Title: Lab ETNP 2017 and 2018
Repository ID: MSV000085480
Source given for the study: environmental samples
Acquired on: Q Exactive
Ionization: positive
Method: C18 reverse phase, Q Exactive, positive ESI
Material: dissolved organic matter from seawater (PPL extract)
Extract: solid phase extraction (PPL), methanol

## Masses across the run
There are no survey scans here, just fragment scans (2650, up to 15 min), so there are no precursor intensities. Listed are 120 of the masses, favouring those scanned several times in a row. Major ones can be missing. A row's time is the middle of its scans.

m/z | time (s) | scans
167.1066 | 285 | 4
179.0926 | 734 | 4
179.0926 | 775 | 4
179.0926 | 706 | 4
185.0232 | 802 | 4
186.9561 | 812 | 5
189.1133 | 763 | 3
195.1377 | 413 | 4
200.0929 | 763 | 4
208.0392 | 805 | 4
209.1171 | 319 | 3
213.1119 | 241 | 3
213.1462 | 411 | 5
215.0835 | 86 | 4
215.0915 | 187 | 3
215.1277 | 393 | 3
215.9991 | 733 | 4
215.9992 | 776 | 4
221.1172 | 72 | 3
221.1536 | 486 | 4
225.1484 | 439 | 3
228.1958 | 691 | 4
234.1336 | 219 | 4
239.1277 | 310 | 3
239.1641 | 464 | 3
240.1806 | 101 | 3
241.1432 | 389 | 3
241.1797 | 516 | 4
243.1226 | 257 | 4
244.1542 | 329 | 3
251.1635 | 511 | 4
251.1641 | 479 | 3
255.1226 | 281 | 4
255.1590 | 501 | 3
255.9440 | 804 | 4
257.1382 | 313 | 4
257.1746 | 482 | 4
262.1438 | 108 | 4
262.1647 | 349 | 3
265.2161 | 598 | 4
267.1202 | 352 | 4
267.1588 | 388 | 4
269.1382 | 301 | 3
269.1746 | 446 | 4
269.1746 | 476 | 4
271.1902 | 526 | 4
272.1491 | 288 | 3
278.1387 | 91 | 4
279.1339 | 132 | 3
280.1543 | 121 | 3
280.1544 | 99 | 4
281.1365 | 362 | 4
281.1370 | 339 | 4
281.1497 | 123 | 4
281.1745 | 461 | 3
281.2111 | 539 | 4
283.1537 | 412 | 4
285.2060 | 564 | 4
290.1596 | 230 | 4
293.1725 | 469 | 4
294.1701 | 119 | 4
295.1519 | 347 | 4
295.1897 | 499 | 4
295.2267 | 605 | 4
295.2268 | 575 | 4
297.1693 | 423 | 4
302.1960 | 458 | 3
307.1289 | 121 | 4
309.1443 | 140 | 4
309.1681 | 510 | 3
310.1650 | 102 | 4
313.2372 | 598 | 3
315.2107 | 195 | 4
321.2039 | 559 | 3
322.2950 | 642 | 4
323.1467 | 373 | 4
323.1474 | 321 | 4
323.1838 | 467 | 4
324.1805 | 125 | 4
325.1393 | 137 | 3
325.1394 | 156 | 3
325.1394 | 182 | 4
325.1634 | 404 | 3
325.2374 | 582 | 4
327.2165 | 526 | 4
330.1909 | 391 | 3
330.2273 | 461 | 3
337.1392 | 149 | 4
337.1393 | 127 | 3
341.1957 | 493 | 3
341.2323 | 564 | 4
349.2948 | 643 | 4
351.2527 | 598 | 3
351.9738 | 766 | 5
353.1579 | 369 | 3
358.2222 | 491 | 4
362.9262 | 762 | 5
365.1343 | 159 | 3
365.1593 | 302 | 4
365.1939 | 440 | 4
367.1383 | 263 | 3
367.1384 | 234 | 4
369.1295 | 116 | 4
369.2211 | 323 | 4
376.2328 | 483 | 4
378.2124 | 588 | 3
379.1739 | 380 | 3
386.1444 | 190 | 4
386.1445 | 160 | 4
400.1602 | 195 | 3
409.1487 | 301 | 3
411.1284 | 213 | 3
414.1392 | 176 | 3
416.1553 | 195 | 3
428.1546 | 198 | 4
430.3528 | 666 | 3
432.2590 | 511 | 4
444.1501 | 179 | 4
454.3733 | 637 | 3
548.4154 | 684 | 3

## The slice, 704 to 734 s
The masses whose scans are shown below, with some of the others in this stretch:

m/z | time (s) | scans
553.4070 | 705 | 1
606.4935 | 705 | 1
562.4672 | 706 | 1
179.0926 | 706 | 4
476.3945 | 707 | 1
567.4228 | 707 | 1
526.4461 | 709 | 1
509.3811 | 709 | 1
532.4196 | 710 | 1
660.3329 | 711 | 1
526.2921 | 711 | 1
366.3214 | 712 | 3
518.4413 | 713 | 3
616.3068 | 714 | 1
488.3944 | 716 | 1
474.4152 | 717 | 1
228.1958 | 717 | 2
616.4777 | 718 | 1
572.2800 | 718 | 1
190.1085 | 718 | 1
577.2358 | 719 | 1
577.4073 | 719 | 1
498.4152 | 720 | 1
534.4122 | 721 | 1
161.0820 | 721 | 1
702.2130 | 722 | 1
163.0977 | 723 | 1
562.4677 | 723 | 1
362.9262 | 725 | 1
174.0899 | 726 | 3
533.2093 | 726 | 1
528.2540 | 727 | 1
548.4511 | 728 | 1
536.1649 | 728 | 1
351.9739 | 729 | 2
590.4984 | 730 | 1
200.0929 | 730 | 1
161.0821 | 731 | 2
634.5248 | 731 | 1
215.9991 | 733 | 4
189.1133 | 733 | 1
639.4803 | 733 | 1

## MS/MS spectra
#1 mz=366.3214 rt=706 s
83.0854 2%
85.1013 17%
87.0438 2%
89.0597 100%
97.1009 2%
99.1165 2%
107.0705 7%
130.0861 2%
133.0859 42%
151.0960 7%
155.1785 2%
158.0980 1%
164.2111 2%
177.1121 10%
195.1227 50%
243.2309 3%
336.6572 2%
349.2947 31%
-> C19H44NO5+; most likely C19H40O5 as [M+NH4]+. No structure assigned. (p = 0.99). Class: Organooxygen compounds.
Ranked candidates for C19H40O5 [M+NH4]+: 2-[2-[2-(2-undecoxyethoxy)ethoxy]ethoxy]ethanol, CCCCCCCCCCCOCCOCCOCCOCCO 0.49 | something else 0.51
Annotated peaks: 85.1013: C6H13+ | 107.0705: C4H11O3+ | 151.0960: C6H15O4+ | 195.1227: C8H19O5+ | 349.2947: C19H41O5+ (NH3 lost)

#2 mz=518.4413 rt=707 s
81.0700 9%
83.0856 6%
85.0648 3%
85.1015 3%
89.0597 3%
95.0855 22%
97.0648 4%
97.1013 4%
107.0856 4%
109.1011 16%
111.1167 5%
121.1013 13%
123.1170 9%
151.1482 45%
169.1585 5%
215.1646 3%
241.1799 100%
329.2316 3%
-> Ion formula probably C29H60NO6+. (p = 0.60).
Annotated peaks: 81.0700: C6H9+ | 83.0856: C6H11+ | 95.0855: C7H11+ | 97.0648: C6H9O+ | 107.0856: C8H11+ | 109.1011: C8H13+ | 111.1167: C8H15+ | 151.1482: C11H19+ | 169.1585: C11H21O+ | 241.1799: C14H25O3+

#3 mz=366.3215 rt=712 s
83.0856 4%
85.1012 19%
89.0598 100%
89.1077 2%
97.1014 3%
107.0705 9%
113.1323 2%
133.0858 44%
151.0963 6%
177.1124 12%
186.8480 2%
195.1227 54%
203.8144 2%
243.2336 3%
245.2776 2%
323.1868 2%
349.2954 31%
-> C19H44NO5+; most likely C19H40O5 as [M+NH4]+. No structure assigned. (p = 0.99). Class: Organooxygen compounds.
Ranked candidates for C19H40O5 [M+NH4]+: 2-[2-[2-(2-undecoxyethoxy)ethoxy]ethoxy]ethanol, CCCCCCCCCCCOCCOCCOCCOCCO 0.49 | something else 0.51
Annotated peaks: 83.0856: C6H11+ | 85.1012: C6H13+ | 107.0705: C4H11O3+ | 151.0963: C6H15O4+ | 195.1227: C8H19O5+ | 349.2954: C19H41O5+ (NH3 lost)

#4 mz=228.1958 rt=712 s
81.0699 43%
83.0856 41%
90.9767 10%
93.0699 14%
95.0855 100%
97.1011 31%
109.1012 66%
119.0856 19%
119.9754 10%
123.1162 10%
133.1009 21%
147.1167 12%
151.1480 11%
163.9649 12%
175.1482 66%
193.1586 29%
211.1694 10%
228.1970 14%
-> The ion is C13H26NO2+. (p = 1.00). Class: Fatty Acyls.
Annotated peaks: 81.0699: C6H9+ | 83.0856: C6H11+ | 93.0699: C7H9+ | 95.0855: C7H11+ | 97.1011: C7H13+ | 109.1012: C8H13+ | 119.0856: C9H11+ | 147.1167: C11H15+ | 151.1480: C11H19+ (C2H7NO2 lost) | 175.1482: C13H19+ (2 H2O + NH3 lost) | 193.1586: C13H21O+ (H2O + NH3 lost) | 211.1694: C13H23O2+ (NH3 lost) | 228.1970: precursor

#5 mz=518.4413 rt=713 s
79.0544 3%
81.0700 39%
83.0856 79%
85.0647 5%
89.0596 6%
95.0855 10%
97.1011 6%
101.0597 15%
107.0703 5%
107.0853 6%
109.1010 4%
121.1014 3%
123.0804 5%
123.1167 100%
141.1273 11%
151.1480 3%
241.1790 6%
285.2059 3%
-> C29H60NO6+; most likely C29H56O6 as [M+NH4]+. No structure assigned. A better scan would help confirm this. (p = 0.92).
Annotated peaks: 81.0700: C6H9+ | 83.0856: C6H11+ | 85.0647: C5H9O+ | 95.0855: C7H11+ | 97.1011: C7H13+ | 101.0597: C5H9O2+ | 107.0703: C4H11O3+ | 107.0853: C8H11+ | 141.1273: C9H17O+ | 241.1790: C14H25O3+

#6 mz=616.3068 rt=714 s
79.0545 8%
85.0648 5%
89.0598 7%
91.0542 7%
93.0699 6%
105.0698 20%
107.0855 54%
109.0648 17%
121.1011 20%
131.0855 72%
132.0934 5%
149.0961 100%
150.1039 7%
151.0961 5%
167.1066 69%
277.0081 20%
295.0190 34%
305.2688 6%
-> Small ions: 167.1066 C10H15O2+, 149.0961 C10H13O+, 131.0855 C10H11+, 109.0648 C7H9O+, 107.0855 C8H11+, 105.0698 C8H9+, 93.0699 C7H9+, 91.0542 C7H7+, 89.0598 C4H9O2+, 85.0648 C5H9O+, 79.0545 C6H7+.

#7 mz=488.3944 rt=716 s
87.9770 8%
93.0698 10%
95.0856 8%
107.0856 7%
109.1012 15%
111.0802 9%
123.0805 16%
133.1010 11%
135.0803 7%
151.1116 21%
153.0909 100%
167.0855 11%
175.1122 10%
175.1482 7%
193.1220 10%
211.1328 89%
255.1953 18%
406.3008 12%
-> C27H54NO6+; most likely C27H50O6 as [M+NH4]+. No structure assigned. (p = 0.92).
Annotated peaks: 93.0698: C7H9+ | 95.0856: C7H11+ | 107.0856: C8H11+ | 109.1012: C8H13+ | 111.0802: C7H11O+ | 135.0803: C9H11O+ | 151.1116: C10H15O+ | 153.0909: C9H13O2+ | 167.0855: C13H11+ | 175.1122: C12H15O+ | 175.1482: C13H19+ | 193.1220: C12H17O2+ | 211.1328: C12H19O3+ | 255.1953: C15H27O3+

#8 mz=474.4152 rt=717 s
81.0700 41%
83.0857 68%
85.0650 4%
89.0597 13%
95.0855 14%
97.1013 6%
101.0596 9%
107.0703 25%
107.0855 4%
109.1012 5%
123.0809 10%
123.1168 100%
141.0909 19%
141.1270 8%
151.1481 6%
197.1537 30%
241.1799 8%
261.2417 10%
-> Ion formula probably C27H56NO5+. (p = 0.64).
Annotated peaks: 81.0700: C6H9+ | 83.0857: C6H11+ | 85.0650: C5H9O+ | 95.0855: C7H11+ | 97.1013: C7H13+ | 101.0596: C5H9O2+ | 107.0703: C4H11O3+ | 107.0855: C8H11+ | 109.1012: C8H13+ | 141.0909: C8H13O2+ | 141.1270: C9H17O+ | 151.1481: C11H19+ | 197.1537: C12H21O2+ | 241.1799: C14H25O3+ | 261.2417: C15H33O3+

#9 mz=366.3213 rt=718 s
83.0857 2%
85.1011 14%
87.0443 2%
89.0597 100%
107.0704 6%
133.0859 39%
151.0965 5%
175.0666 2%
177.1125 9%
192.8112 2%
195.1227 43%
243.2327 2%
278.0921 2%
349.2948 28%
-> C19H44NO5+; most likely C19H40O5 as [M+NH4]+. No structure assigned. (p = 0.99). Class: Organooxygen compounds.
Ranked candidates for C19H40O5 [M+NH4]+: 2-[2-[2-(2-undecoxyethoxy)ethoxy]ethoxy]ethanol, CCCCCCCCCCCOCCOCCOCCOCCO 0.49 | something else 0.51
Annotated peaks: 85.1011: C6H13+ | 107.0704: C4H11O3+ | 151.0965: C6H15O4+ | 195.1227: C8H19O5+ | 349.2948: C19H41O5+ (NH3 lost)

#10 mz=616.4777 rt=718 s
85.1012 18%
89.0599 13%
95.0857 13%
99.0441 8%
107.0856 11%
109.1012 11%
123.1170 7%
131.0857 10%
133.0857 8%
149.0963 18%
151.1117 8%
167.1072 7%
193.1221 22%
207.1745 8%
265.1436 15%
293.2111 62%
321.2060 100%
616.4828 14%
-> Ion formula probably C34H66NO8+. This ion alone may not settle the call. (p = 0.65).
Annotated peaks: 85.1012: C6H13+ | 95.0857: C7H11+ | 99.0441: C5H7O2+ | 107.0856: C8H11+ | 109.1012: C8H13+ | 131.0857: C10H11+ | 149.0963: C10H13O+ | 151.1117: C10H15O+ | 167.1072: C10H15O2+ | 193.1221: C12H17O2+ | 207.1745: C14H23O+ | 265.1436: C15H21O4+ | 293.2111: C18H29O3+ | 321.2060: C19H29O4+ | 616.4828: precursor

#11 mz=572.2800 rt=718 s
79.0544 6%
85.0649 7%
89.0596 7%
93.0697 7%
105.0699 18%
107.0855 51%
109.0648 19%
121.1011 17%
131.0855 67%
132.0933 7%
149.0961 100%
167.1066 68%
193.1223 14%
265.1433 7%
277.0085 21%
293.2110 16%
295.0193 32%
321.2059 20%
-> Tentative formulas, best first: C28H47NO7PS+ 0.11. Small ions: 167.1066 C10H15O2+, 149.0961 C10H13O+, 131.0855 C10H11+, 109.0648 C7H9O+, 107.0855 C8H11+, 105.0699 C8H9+, 93.0697 C7H9+, 89.0596 C4H9O2+, 85.0649 C5H9O+, 79.0544 C6H7+.

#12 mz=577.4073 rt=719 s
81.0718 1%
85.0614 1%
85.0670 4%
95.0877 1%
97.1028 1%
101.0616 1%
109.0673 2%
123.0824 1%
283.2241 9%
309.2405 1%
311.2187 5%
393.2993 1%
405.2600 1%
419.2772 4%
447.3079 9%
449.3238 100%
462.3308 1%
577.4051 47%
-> Tentative formulas, best first: C32H58NaO7+ 0.32.

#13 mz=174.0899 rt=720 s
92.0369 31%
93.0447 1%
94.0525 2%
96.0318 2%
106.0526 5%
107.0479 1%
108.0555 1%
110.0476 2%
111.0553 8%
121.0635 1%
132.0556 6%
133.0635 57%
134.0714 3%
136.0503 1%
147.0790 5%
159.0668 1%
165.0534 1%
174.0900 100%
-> Small ions: 132.0556 C7H6N3+.

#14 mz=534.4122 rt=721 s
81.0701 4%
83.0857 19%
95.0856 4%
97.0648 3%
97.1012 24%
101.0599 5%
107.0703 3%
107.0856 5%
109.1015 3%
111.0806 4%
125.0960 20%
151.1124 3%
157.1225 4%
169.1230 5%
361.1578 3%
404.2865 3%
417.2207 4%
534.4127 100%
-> Ion formula probably C30H57NNaO5+. This ion alone may not settle the call. (p = 0.83).
Annotated peaks: 81.0701: C6H9+ | 83.0857: C6H11+ | 95.0856: C7H11+ | 97.0648: C6H9O+ | 97.1012: C7H13+ | 101.0599: C5H9O2+ | 107.0703: C4H11O3+ | 107.0856: C8H11+ | 109.1015: C8H13+ | 111.0806: C7H11O+ | 125.0960: C8H13O+ | 151.1124: C10H15O+ | 157.1225: C9H17O2+ | 169.1230: C10H17O2+ | 534.4127: precursor

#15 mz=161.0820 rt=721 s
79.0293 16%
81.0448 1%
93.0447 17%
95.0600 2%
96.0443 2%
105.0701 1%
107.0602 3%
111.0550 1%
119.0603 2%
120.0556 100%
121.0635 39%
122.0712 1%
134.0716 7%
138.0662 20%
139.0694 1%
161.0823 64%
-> The ion is C8H9N4+. (p = 1.00).
Annotated peaks: 79.0293: C4H3N2+ (C4H6N2 lost) | 93.0447: C5H5N2+ (C3H4N2 lost) | 120.0556: C6H6N3+ (C2H3N lost) | 121.0635: C6H7N3+• | 134.0716: C7H8N3+ (HCN lost) | 161.0823: precursor

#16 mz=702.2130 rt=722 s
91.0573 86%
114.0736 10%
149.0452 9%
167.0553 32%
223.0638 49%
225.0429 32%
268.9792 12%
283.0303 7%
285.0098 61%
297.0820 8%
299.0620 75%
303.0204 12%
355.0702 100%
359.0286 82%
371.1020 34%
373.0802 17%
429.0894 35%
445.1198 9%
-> Likely siloxane background ion. (p = 0.95)

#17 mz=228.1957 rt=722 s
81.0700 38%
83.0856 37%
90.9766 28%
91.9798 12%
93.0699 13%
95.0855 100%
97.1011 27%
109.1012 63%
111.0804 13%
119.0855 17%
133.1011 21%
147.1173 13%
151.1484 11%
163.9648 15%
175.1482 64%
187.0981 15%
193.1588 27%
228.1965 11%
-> The ion is C13H26NO2+. (p = 1.00). Class: Fatty Acyls.
Annotated peaks: 81.0700: C6H9+ | 83.0856: C6H11+ | 93.0699: C7H9+ | 95.0855: C7H11+ | 97.1011: C7H13+ | 109.1012: C8H13+ | 111.0804: C7H11O+ | 119.0855: C9H11+ | 147.1173: C11H15+ | 151.1484: C11H19+ (C2H7NO2 lost) | 175.1482: C13H19+ (2 H2O + NH3 lost) | 193.1588: C13H21O+ (H2O + NH3 lost) | 228.1965: precursor

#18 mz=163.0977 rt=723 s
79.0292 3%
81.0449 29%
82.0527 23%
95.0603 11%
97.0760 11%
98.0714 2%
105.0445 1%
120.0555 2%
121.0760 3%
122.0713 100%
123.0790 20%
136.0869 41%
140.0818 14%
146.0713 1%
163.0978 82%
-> The ion is C8H11N4+. (p = 1.00).
Annotated peaks: 81.0449: C4H5N2+ (C4H6N2 lost) | 95.0603: C5H7N2+ (C3H4N2 lost) | 97.0760: C5H9N2+ (C3H2N2 lost) | 122.0713: C6H8N3+ (C2H3N lost) | 136.0869: C7H10N3+ (HCN lost) | 163.0978: precursor

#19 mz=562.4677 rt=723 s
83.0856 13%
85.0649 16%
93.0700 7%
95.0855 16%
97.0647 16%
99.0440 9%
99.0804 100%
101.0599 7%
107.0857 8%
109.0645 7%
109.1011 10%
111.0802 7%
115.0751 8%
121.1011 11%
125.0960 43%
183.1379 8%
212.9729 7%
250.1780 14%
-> Tentative formulas, best first: C31H64NO7+ 0.89. If right, neutral C31H60O7, [M+NH4]+. Assuming C31H64NO7+: fragments: 183.1379 C11H19O2+, 125.0960 C8H13O+, 115.0751 C6H11O2+, 111.0802 C7H11O+, 109.1011 C8H13+, 109.0645 C7H9O+, 107.0857 C8H11+, 101.0599 C5H9O2+, 99.0804 C6H11O+, 99.0440 C5H7O2+, 97.0647 C6H9O+, 95.0855 C7H11+, 93.0700 C7H9+, 85.0649 C5H9O+, 83.0856 C6H11+.

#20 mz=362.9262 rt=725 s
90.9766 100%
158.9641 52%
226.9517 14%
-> Likely salt cluster ion. (p = 0.94)

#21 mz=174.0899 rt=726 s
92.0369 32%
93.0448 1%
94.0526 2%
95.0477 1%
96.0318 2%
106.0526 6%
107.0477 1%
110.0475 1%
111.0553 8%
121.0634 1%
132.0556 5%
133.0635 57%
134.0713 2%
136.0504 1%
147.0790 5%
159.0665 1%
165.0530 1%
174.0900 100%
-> Small ions: 132.0556 C7H6N3+.

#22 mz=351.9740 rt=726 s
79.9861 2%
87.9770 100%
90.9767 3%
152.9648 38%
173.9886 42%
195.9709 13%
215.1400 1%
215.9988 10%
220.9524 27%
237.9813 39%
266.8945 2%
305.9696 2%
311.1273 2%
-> Likely inorganic or metal-containing ion. (p = 0.80)

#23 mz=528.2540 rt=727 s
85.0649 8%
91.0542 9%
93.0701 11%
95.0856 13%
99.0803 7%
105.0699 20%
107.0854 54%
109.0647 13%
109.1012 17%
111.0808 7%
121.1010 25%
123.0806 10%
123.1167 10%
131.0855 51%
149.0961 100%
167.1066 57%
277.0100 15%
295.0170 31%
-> Tentative formulas, best first: C24H38N3O10+ 0.12. Small ions: 167.1066 C10H15O2+, 149.0961 C10H13O+, 131.0855 C10H11+, 111.0808 C7H11O+, 109.1012 C8H13+, 109.0647 C7H9O+, 107.0854 C8H11+, 105.0699 C8H9+, 99.0803 C6H11O+, 95.0856 C7H11+, 93.0701 C7H9+, 91.0542 C7H7+, 85.0649 C5H9O+.

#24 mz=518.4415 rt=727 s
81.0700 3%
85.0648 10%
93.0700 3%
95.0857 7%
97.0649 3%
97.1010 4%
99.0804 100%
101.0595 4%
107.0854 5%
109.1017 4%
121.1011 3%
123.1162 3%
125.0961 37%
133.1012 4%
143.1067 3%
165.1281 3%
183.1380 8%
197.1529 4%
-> Ion formula probably C29H60NO6+. This ion alone may not settle the call. (p = 0.86).
Annotated peaks: 85.0648: C5H9O+ | 95.0857: C7H11+ | 97.1010: C7H13+ | 99.0804: C6H11O+ | 107.0854: C8H11+ | 125.0961: C8H13O+ | 183.1380: C11H19O2+

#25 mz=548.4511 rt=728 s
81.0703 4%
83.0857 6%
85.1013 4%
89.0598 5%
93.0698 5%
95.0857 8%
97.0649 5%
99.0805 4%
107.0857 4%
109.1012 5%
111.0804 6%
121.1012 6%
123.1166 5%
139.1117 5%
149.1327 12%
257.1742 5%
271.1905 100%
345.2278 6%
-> Tentative formulas, best first: C30H62NO7+ 0.85. If right, neutral C30H58O7, [M+NH4]+. Assuming C30H62NO7+: assigned ions: 271.1905 C15H27O4+, 257.1742 C14H25O4+, 149.1327 C11H17+, 139.1117 C9H15O+, 111.0804 C7H11O+, 109.1012 C8H13+, 107.0857 C8H11+, 99.0805 C6H11O+, 97.0649 C6H9O+, 95.0857 C7H11+, 93.0698 C7H9+, 83.0857 C6H11+, 81.0703 C6H9+.

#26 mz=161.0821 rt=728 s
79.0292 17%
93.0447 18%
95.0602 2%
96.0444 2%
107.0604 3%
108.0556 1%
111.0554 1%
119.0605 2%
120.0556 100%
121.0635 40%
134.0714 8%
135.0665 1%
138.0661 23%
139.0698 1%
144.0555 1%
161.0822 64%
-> The ion is C8H9N4+. (p = 1.00).
Annotated peaks: 79.0292: C4H3N2+ (C4H6N2 lost) | 93.0447: C5H5N2+ (C3H4N2 lost) | 120.0556: C6H6N3+ (C2H3N lost) | 121.0635: C6H7N3+• | 134.0714: C7H8N3+ (HCN lost) | 161.0822: precursor

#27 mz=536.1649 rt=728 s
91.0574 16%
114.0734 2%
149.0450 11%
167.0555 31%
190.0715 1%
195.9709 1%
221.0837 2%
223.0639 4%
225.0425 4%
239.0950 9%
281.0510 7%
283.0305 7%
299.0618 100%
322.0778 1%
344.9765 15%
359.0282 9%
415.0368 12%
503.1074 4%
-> Likely siloxane background ion. (p = 0.95)

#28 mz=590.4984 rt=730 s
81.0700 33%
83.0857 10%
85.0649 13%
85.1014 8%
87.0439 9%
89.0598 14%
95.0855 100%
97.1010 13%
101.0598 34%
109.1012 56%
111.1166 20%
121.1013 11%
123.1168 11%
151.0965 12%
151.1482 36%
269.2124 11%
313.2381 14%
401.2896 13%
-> Ion formula probably C33H68NO7+. (p = 0.57).
Annotated peaks: 81.0700: C6H9+ | 83.0857: C6H11+ | 85.0649: C5H9O+ | 85.1014: C6H13+ | 87.0439: C4H7O2+ | 95.0855: C7H11+ | 97.1010: C7H13+ | 101.0598: C5H9O2+ | 109.1012: C8H13+ | 111.1166: C8H15+ | 151.0965: C6H15O4+ | 151.1482: C11H19+ | 313.2381: C18H33O4+

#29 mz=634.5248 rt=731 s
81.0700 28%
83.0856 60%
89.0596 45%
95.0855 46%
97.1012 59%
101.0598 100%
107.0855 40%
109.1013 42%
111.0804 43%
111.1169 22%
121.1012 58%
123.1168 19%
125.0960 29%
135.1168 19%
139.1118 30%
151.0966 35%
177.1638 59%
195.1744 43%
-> Tentative formulas, best first: C35H72NO8+ 0.87. If right, neutral C35H68O8, [M+NH4]+. Assuming C35H72NO8+: fragment formulas: 195.1744 C13H23O+, 177.1638 C13H21+, 151.0966 C6H15O4+, 139.1118 C9H15O+, 135.1168 C10H15+, 125.0960 C8H13O+, 111.1169 C8H15+, 111.0804 C7H11O+, 109.1013 C8H13+, 107.0855 C8H11+, 101.0598 C5H9O2+, 97.1012 C7H13+, 95.0855 C7H11+, 83.0856 C6H11+, 81.0700 C6H9+.

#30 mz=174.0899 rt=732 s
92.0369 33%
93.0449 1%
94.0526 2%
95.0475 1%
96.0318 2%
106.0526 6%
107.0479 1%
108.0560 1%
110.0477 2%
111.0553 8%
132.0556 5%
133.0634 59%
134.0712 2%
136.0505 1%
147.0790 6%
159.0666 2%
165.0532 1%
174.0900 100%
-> Precursor loses HCN to 147.0790. Small ions: 132.0556 C7H6N3+.

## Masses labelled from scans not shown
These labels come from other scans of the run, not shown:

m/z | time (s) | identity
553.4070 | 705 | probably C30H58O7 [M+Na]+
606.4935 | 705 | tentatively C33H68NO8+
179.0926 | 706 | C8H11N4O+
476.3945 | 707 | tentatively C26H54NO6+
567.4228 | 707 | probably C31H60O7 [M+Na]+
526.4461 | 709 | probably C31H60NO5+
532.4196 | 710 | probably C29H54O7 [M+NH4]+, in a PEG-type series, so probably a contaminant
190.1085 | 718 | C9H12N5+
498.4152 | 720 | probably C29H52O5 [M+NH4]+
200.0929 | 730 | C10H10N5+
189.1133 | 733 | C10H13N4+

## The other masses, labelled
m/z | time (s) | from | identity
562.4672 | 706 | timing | probably [M+NH4]+ of the molecule that gives 567.4228 (C31H60O7)
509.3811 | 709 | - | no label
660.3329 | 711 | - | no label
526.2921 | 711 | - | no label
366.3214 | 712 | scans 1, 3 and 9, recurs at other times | probably C19H40O5 [M+NH4]+ (perhaps background, or a peak's tail)
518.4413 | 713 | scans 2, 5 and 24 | probably C29H56O6 [M+NH4]+
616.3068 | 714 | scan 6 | no label
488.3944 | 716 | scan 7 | probably C27H50O6 [M+NH4]+, in a PEG-type series, so probably a contaminant
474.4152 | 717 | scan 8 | tentatively C27H56NO5+
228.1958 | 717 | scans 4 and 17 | C13H26NO2+
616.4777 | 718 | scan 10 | tentatively C34H66NO8+
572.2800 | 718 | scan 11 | no label
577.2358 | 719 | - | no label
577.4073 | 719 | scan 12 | no label
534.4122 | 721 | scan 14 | tentatively C30H57NNaO5+
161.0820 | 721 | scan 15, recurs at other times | C8H9N4+ (perhaps background, or a peak's tail)
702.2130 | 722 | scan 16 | probably a siloxane background ion
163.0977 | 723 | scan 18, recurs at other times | C8H11N4+ (perhaps background, or a peak's tail)
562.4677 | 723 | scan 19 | no label
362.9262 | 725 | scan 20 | probably a salt cluster ion
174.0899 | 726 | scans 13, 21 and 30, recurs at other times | no label (perhaps background, or a peak's tail)
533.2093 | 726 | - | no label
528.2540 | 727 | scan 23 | no label
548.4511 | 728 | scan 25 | no label
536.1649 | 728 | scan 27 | probably a siloxane background ion
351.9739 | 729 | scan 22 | probably an inorganic or metal-containing ion
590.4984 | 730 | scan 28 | tentatively C33H68NO7+
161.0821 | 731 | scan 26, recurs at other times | C8H9N4+ (perhaps background, or a peak's tail)
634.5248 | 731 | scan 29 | no label
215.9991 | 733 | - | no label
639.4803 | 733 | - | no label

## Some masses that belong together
- At 707 s, 2 masses probably come from one molecule, C31H60O7: 567.4228 [M+Na]+ and 562.4672 [M+NH4]+.